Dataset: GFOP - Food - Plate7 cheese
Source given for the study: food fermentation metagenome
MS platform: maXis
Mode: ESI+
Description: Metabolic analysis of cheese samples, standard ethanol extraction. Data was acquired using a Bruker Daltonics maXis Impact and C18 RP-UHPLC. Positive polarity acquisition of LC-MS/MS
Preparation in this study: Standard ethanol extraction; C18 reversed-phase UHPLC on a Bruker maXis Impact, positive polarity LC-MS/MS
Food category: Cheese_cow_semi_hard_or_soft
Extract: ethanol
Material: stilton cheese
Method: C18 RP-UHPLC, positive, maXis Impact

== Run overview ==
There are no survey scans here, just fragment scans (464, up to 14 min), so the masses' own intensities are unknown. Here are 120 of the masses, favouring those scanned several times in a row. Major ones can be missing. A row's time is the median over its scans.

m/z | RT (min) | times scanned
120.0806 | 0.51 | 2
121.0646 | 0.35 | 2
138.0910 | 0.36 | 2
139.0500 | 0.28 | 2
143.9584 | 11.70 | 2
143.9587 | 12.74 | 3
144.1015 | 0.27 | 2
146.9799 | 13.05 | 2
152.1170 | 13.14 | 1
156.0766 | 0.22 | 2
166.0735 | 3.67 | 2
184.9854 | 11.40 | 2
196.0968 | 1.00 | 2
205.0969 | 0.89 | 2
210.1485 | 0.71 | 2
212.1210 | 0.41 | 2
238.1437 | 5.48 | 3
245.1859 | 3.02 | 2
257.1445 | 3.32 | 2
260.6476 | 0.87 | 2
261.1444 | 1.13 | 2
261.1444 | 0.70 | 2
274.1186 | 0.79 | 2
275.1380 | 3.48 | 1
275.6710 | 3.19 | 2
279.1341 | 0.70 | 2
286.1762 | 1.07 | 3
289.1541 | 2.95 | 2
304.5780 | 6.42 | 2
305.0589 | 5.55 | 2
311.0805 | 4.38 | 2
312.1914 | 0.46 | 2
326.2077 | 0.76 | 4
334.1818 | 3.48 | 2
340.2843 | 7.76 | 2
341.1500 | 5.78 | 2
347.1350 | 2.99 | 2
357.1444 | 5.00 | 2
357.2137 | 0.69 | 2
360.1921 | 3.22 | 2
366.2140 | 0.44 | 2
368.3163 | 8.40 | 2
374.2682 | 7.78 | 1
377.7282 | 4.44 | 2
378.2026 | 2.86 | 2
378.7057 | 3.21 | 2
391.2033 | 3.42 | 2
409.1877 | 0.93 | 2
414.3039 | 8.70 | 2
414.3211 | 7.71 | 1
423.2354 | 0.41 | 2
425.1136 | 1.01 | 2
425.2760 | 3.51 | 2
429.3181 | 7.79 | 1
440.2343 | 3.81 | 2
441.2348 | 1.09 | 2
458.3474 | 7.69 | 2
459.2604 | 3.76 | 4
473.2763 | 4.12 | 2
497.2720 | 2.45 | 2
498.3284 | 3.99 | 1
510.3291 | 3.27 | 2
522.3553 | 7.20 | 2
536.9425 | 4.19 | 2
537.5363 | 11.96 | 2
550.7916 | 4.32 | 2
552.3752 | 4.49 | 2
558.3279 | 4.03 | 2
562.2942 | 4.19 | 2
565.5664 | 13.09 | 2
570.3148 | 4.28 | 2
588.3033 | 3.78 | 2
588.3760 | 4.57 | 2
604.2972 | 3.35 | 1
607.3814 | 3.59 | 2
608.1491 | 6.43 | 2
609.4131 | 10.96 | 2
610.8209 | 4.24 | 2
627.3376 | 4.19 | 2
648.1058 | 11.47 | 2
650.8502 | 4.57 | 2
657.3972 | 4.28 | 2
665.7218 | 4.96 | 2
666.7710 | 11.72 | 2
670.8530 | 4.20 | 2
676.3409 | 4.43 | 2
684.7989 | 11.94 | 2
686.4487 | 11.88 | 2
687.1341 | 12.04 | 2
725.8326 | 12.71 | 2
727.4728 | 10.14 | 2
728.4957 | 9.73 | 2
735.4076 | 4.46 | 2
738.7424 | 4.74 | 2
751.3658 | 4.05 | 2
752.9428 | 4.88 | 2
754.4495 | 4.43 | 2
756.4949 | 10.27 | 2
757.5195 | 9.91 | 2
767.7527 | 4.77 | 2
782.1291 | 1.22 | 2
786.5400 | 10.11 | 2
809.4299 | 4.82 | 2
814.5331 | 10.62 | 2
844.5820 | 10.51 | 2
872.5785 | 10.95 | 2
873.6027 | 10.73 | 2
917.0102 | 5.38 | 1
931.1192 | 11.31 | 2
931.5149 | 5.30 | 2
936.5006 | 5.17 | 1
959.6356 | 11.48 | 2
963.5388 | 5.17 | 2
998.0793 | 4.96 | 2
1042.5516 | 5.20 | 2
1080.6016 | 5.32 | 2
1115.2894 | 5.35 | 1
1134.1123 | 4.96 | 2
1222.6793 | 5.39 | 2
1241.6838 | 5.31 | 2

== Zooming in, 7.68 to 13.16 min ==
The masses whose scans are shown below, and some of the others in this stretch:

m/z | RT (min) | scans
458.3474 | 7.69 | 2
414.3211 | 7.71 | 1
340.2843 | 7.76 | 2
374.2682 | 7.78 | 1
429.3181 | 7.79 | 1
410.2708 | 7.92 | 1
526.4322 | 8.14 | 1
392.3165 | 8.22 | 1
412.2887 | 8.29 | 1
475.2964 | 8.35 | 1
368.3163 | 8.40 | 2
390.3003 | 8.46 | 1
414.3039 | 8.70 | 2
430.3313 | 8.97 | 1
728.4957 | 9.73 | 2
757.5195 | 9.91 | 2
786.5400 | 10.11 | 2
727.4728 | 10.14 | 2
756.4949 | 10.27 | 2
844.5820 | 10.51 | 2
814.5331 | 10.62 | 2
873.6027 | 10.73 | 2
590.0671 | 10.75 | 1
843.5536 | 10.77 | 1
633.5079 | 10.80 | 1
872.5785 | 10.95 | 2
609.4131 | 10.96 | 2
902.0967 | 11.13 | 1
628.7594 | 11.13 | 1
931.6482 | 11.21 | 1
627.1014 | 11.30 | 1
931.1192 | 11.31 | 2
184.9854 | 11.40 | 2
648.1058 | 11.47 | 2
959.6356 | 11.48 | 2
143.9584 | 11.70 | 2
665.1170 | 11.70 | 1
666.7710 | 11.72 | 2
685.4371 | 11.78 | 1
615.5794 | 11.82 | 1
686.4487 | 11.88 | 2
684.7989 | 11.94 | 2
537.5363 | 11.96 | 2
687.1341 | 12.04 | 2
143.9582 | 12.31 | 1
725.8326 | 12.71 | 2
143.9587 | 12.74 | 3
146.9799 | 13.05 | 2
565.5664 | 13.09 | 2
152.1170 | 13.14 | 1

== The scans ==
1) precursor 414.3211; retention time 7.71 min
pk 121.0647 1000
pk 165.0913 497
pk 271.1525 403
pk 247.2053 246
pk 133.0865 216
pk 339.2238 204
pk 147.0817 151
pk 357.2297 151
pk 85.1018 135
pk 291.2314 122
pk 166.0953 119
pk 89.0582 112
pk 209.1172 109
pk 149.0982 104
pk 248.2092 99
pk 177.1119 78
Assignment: Likely formula C23H40O5 ([M+NH4]+, ion C23H44NO5+). Estimated probability 0.99.
Peaks: 85.1018: C6H13+; 121.0647: C8H9O+; 165.0913: C10H13O2+; 209.1172: C12H17O3+

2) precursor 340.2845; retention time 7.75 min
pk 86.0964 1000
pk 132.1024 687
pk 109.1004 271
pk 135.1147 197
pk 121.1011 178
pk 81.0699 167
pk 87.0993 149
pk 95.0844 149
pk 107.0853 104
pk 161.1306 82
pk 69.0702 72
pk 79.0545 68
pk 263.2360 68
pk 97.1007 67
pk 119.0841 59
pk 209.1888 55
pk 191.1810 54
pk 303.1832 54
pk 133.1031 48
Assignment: Likely formula C20H37NO3 ([M+H]+, ion C20H38NO3+). Estimated probability 0.92. Class: Carboxylic acids and derivatives.
Peaks: 69.0702: C5H9+; 79.0545: C6H7+; 81.0699: C6H9+; 86.0964: C5H12N+; 97.1007: C7H13+; 107.0853: C8H11+; 109.1004: C8H13+; 121.1011: C9H13+; 132.1024: C6H14NO2+; 263.2360: C18H31O+ (C2H7NO2 lost)

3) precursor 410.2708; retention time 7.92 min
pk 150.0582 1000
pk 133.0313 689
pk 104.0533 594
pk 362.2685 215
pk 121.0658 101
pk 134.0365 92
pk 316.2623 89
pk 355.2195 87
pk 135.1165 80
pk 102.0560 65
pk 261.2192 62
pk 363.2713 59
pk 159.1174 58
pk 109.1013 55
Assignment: Likely formula C23H39NO3S ([M+H]+, ion C23H40NO3S+). Estimated probability 0.97. Class: Carboxylic acids and derivatives.
Peaks: 104.0533: C4H10NS+; 109.1013: C8H13+; 133.0313: C5H9O2S+; 135.1165: C10H15+; 150.0582: C5H12NO2S+; 159.1174: C12H15+; 316.2623: C21H34NO+ (C2H6O2S lost); 362.2685: C22H36NO3+ (CH4S lost)

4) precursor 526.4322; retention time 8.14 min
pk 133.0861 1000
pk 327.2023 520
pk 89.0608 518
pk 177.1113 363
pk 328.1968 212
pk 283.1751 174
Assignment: The ion is C27H60NO8+. Estimated probability 0.99. Class: Organooxygen compounds.
Peaks: 283.1751: C12H27O7+; 327.2023: C14H31O8+ (C13H29N lost); 328.1968: C13H30NO8+ (C14H30 lost)

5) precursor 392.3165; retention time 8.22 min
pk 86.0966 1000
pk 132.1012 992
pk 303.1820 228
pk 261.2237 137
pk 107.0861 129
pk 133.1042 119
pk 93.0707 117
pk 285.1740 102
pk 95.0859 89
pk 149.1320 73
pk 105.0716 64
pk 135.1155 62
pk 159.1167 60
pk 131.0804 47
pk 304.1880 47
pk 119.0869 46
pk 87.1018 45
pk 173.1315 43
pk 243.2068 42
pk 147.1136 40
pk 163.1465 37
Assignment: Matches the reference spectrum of FA 18:3 amide of leucine: C24H41NO3, ion [M+H]+. (N-acyl amide).
Peaks: 86.0966: C5H12N+; 93.0707: C7H9+; 95.0859: C7H11+; 107.0861: C8H11+; 132.1012: C6H14NO2+; 149.1320: C11H17+; 173.1315: C13H17+

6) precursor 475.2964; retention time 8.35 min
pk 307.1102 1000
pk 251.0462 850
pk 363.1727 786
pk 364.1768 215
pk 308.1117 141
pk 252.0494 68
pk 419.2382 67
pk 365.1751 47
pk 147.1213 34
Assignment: Likely formula C28H43O4P ([M+H]+, ion C28H44O4P+). Estimated probability 0.90. Class: Organic phosphoric acids and derivatives.
Peaks: 251.0462: C12H12O4P+; 307.1102: C16H20O4P+ (C12H24 lost); 363.1727: C20H28O4P+ (C8H16 lost)

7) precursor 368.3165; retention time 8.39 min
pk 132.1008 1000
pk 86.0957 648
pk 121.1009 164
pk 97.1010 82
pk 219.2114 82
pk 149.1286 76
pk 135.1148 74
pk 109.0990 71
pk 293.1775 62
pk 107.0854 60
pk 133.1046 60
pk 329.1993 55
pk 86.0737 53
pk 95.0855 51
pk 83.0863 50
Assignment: FA 16:1 amide of leucine, C22H41NO3, [M+H]+ (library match). (N-acyl amide).
Peaks: 83.0863: C6H11+; 86.0957: C5H12N+; 95.0855: C7H11+; 97.1010: C7H13+; 107.0854: C8H11+; 121.1009: C9H13+; 219.2114: C16H27+ (C6H15NO3 lost)

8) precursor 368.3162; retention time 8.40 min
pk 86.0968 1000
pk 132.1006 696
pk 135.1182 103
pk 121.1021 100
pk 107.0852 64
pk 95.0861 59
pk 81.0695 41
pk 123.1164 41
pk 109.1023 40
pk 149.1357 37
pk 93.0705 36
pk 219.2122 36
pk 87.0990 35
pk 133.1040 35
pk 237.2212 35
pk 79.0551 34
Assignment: FA 16:1 amide of leucine, C22H41NO3, [M+H]+ (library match). Class: N-acyl amide.
Peaks: 79.0551: C6H7+; 81.0695: C6H9+; 86.0968: C5H12N+; 93.0705: C7H9+; 95.0861: C7H11+; 107.0852: C8H11+; 121.1021: C9H13+; 123.1164: C9H15+; 237.2212: C16H29O+ (C6H13NO2 lost)

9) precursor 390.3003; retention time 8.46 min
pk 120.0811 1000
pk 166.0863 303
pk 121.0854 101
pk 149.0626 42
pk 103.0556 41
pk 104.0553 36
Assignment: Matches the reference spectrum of Phe-C15:0. Formula C24H39NO3, ion [M+H]+, structure CCCCCCCCCCCCCCC(=O)NC(Cc1ccccc1)C(=O)O. Chain isomers are possible.
Peaks: 120.0811: C8H10N+; 166.0863: C9H12NO2+

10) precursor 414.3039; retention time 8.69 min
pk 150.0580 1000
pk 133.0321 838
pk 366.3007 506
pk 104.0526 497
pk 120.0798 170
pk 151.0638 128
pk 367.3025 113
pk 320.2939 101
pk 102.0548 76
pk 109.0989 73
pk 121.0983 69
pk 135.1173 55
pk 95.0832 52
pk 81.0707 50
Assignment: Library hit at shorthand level: FA 18:1 amide of methionine | C23H43NO3S | [M+H]+. (N-acyl amide).
Peaks: 81.0707: C6H9+; 102.0548: C4H8NO2+; 104.0526: C4H10NS+; 120.0798: C8H10N+; 133.0321: C5H9O2S+; 135.1173: C10H15+; 150.0580: C5H12NO2S+; 320.2939: C21H38NO+ (C2H6O2S lost); 366.3007: C22H40NO3+ (CH4S lost)

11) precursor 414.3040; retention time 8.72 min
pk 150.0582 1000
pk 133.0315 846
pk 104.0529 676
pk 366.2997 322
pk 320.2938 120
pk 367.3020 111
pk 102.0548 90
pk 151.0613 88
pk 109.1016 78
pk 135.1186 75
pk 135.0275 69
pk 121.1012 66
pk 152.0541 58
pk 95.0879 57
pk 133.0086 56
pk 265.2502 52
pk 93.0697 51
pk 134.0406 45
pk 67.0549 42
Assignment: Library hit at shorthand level: FA 18:1 amide of methionine | C23H43NO3S | [M+H]+. Belongs to N-acyl amide.
Peaks: 93.0697: C7H9+; 102.0548: C4H8NO2+; 104.0529: C4H10NS+; 109.1016: C8H13+; 121.1012: C9H13+; 133.0315: C5H9O2S+; 150.0582: C5H12NO2S+; 320.2938: C21H38NO+ (C2H6O2S lost); 366.2997: C22H40NO3+ (CH4S lost)

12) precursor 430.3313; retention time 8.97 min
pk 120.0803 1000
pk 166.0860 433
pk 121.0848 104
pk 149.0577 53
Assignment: Likely formula C27H43NO3 ([M+H]+, ion C27H44NO3+). Estimated probability 1.00. Class: Carboxylic acids and derivatives.
Peaks: 120.0803: C8H10N+; 166.0860: C9H12NO2+

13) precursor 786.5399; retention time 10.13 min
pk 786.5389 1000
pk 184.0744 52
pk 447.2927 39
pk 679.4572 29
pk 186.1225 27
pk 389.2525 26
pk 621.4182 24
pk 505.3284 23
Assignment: Ion formula probably C46H77NO7P+. This scan alone may not settle the call.

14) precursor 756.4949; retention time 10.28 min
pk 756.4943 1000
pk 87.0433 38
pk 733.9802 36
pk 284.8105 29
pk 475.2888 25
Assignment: Ion formula probably C44H71NO7P+. This scan alone may not settle the call.

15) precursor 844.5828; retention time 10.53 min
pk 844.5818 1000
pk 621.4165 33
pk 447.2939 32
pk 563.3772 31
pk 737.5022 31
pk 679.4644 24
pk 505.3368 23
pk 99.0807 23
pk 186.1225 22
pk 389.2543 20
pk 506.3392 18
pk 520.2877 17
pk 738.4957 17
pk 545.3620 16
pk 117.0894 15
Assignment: Ion formula probably C47H84NNaO8P+. This scan alone may not settle the call.

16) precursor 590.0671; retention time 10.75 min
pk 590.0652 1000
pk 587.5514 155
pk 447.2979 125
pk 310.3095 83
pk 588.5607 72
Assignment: Reads as inorganic or metal-containing ion. This scan alone may not settle the call. Estimated probability 0.70.

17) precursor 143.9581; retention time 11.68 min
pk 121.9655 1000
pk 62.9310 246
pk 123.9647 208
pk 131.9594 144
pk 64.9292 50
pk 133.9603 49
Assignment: Reads as inorganic or metal-containing ion. Estimated probability 0.80.

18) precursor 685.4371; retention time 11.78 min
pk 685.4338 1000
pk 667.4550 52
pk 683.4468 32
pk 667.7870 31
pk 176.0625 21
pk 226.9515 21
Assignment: Ion formula probably C42H63NaO4P+. This ion alone may not settle the call.

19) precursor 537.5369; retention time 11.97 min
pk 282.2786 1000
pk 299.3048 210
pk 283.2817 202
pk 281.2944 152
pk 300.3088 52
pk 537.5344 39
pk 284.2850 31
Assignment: [M+H]+ of C34H68N2O2; a weak lead is N-[2-(hexadecanoylamino)ethyl]hexadecanamide, CCCCCCCCCCCCCCCC(=O)NCCNC(=O)CCCCCCCCCCCCCCC or something close to it. Estimated probability 0.68. Class: Fatty Acyls.
Peaks: 281.2944: C18H37N2+; 282.2786: C18H36NO+; 299.3048: C18H39N2O+; 537.5344: C34H69N2O2+ precursor

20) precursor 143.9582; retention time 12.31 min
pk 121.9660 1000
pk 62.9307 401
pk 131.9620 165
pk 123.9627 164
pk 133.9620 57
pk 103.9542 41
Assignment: Reads as inorganic or metal-containing ion. Estimated probability 0.80.

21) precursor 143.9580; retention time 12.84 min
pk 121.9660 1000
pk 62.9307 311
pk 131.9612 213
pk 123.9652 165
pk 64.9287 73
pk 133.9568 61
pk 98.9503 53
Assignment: Reads as inorganic or metal-containing ion. Estimated probability 0.80.

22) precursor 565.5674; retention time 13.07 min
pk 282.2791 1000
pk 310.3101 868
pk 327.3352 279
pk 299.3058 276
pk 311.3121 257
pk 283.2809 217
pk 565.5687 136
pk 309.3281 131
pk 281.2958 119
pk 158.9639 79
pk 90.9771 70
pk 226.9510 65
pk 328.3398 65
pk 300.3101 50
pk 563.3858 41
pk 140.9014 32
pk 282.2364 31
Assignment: [M+H]+ of C36H72N2O2; a weak lead is N-[2-(hexadecanoylamino)ethyl]octadecanamide, CCCCCCCCCCCCCCCCCC(=O)NCCNC(=O)CCCCCCCCCCCCCCC or something close to it. This scan alone may not settle the call. Estimated probability 0.53.
Peaks: 281.2958: C18H37N2+; 282.2791: C18H36NO+; 299.3058: C18H39N2O+; 310.3101: C20H40NO+; 565.5687: C36H73N2O2+ precursor

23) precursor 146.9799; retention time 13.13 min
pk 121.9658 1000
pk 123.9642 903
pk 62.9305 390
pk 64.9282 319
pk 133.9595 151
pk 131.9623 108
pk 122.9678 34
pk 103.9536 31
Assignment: Reads as inorganic or metal-containing ion. Estimated probability 0.80.

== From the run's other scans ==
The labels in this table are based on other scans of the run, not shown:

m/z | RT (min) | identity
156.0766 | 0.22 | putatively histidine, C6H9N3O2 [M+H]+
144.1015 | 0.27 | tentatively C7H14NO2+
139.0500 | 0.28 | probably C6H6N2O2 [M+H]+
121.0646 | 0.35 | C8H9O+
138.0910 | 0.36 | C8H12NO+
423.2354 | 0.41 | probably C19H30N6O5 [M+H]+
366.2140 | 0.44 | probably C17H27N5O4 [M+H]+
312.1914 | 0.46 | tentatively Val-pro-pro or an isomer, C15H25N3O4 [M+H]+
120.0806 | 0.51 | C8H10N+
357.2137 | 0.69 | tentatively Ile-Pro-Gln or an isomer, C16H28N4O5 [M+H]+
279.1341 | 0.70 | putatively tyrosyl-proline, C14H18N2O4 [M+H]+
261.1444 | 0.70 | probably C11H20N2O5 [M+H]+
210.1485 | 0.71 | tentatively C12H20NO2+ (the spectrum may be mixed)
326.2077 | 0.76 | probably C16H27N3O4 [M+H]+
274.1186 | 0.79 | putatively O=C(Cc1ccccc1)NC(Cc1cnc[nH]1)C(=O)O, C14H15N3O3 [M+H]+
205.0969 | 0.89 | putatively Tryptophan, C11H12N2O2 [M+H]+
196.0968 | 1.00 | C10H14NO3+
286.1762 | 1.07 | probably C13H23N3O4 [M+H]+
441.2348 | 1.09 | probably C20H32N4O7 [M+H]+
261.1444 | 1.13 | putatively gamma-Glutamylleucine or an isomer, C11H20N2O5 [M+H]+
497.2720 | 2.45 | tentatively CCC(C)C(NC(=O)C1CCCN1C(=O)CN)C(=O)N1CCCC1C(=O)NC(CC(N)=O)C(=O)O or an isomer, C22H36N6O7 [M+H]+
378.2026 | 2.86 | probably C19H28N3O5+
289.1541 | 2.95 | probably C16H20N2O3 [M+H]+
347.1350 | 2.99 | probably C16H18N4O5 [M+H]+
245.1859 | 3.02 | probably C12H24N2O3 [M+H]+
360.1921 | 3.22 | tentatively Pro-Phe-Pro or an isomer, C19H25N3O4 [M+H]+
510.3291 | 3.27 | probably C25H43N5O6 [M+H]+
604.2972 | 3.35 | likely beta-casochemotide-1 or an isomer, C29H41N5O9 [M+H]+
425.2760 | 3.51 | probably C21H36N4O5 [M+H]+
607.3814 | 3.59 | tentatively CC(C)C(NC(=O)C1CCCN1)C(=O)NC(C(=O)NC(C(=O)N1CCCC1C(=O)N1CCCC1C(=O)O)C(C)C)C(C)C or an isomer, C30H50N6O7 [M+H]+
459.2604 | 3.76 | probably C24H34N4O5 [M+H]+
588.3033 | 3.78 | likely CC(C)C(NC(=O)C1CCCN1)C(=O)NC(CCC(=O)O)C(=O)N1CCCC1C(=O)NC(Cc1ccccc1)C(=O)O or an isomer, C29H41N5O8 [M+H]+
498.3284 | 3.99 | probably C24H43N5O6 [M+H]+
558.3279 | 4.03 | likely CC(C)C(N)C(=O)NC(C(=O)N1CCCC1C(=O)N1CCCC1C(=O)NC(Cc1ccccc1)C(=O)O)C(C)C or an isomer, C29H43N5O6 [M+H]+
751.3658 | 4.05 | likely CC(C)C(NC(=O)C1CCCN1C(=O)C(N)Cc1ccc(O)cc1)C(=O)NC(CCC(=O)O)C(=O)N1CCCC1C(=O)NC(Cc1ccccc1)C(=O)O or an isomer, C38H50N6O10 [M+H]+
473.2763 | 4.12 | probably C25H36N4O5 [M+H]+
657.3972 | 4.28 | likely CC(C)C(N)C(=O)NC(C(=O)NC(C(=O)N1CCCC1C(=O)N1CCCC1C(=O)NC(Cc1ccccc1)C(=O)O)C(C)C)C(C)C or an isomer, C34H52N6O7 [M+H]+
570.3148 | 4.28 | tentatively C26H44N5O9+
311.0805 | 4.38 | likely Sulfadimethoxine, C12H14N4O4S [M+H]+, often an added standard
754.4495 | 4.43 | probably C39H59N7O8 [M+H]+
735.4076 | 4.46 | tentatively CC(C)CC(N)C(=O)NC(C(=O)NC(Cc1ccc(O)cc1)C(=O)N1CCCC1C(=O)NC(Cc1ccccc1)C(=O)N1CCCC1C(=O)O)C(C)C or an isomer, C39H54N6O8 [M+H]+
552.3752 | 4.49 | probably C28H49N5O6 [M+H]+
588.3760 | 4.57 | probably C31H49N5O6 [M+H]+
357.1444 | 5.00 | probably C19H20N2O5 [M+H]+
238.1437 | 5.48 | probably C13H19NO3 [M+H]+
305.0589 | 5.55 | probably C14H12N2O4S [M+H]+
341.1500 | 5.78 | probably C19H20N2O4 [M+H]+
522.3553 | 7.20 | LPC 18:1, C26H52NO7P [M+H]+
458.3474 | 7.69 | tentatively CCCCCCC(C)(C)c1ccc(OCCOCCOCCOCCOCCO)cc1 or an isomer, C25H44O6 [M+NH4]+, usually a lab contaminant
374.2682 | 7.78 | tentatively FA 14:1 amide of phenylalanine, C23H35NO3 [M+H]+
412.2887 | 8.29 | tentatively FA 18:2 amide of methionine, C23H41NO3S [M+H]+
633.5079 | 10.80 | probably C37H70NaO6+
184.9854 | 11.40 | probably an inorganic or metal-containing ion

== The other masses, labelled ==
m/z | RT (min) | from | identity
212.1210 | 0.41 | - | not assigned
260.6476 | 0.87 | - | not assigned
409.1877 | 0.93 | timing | probably [2M+H]+ of the molecule that gives 205.0969 (putatively Tryptophan)
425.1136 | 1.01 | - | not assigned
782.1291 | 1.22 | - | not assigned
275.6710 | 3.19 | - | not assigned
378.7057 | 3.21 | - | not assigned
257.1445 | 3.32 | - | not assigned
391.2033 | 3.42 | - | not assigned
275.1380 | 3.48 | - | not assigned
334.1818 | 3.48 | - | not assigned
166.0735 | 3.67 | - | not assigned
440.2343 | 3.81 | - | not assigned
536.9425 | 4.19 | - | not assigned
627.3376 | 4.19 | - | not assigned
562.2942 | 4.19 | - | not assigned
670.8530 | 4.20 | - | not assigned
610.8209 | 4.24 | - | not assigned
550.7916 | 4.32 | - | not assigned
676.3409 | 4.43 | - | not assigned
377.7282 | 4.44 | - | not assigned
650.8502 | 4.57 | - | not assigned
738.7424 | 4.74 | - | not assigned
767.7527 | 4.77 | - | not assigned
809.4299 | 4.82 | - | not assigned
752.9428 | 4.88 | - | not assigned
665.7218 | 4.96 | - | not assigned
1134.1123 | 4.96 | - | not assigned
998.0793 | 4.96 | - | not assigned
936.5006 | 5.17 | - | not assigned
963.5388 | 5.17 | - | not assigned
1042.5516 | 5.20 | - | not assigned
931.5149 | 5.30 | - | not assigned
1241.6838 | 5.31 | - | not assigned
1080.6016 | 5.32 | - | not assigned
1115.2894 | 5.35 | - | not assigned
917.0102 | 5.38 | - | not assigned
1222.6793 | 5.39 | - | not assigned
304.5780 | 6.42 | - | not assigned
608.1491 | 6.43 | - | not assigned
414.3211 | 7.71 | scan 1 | probably C23H40O5 [M+NH4]+
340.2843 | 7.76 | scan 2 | probably C20H37NO3 [M+H]+
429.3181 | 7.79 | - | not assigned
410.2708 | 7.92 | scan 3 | probably C23H39NO3S [M+H]+
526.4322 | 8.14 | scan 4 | C27H60NO8+
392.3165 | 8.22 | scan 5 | putatively FA 18:3 amide of leucine, C24H41NO3 [M+H]+
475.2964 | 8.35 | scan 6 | probably C28H43O4P [M+H]+
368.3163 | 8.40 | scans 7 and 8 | putatively FA 16:1 amide of leucine, C22H41NO3 [M+H]+
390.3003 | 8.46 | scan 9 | putatively Phe-C15:0 or an isomer, C24H39NO3 [M+H]+
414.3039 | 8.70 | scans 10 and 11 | putatively FA 18:1 amide of methionine, C23H43NO3S [M+H]+
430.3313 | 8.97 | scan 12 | probably C27H43NO3 [M+H]+
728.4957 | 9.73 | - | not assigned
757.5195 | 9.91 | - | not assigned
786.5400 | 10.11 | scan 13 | tentatively C46H77NO7P+
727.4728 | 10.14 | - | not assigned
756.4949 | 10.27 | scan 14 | tentatively C44H71NO7P+
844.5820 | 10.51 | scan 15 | tentatively C47H84NNaO8P+
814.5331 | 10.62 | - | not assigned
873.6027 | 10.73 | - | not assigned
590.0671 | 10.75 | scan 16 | probably an inorganic or metal-containing ion
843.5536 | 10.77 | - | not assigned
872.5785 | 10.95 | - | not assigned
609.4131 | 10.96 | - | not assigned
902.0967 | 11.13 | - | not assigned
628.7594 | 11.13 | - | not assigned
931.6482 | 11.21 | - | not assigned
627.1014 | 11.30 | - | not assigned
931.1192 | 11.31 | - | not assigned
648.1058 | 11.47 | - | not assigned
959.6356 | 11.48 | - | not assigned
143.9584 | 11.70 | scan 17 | probably an inorganic or metal-containing ion
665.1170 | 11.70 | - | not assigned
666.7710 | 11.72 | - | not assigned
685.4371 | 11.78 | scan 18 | tentatively C42H63NaO4P+
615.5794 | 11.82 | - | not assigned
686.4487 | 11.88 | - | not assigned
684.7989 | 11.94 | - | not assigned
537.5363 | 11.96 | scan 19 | tentatively N-[2-(hexadecanoylamino)ethyl]hexadecanamide or an isomer, C34H68N2O2 [M+H]+, usually a lab contaminant
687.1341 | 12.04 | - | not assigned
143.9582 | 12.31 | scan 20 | probably an inorganic or metal-containing ion
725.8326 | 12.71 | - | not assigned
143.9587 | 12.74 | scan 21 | probably an inorganic or metal-containing ion
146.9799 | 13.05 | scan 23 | probably an inorganic or metal-containing ion
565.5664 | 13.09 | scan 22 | tentatively N-[2-(hexadecanoylamino)ethyl]octadecanamide or an isomer, C36H72N2O2 [M+H]+, usually a lab contaminant
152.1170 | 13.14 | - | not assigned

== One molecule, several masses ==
- At 0.89 min, 2 masses probably come from one molecule, putatively Tryptophan (C11H12N2O2): 205.0969 [M+H]+ and 409.1877 [2M+H]+.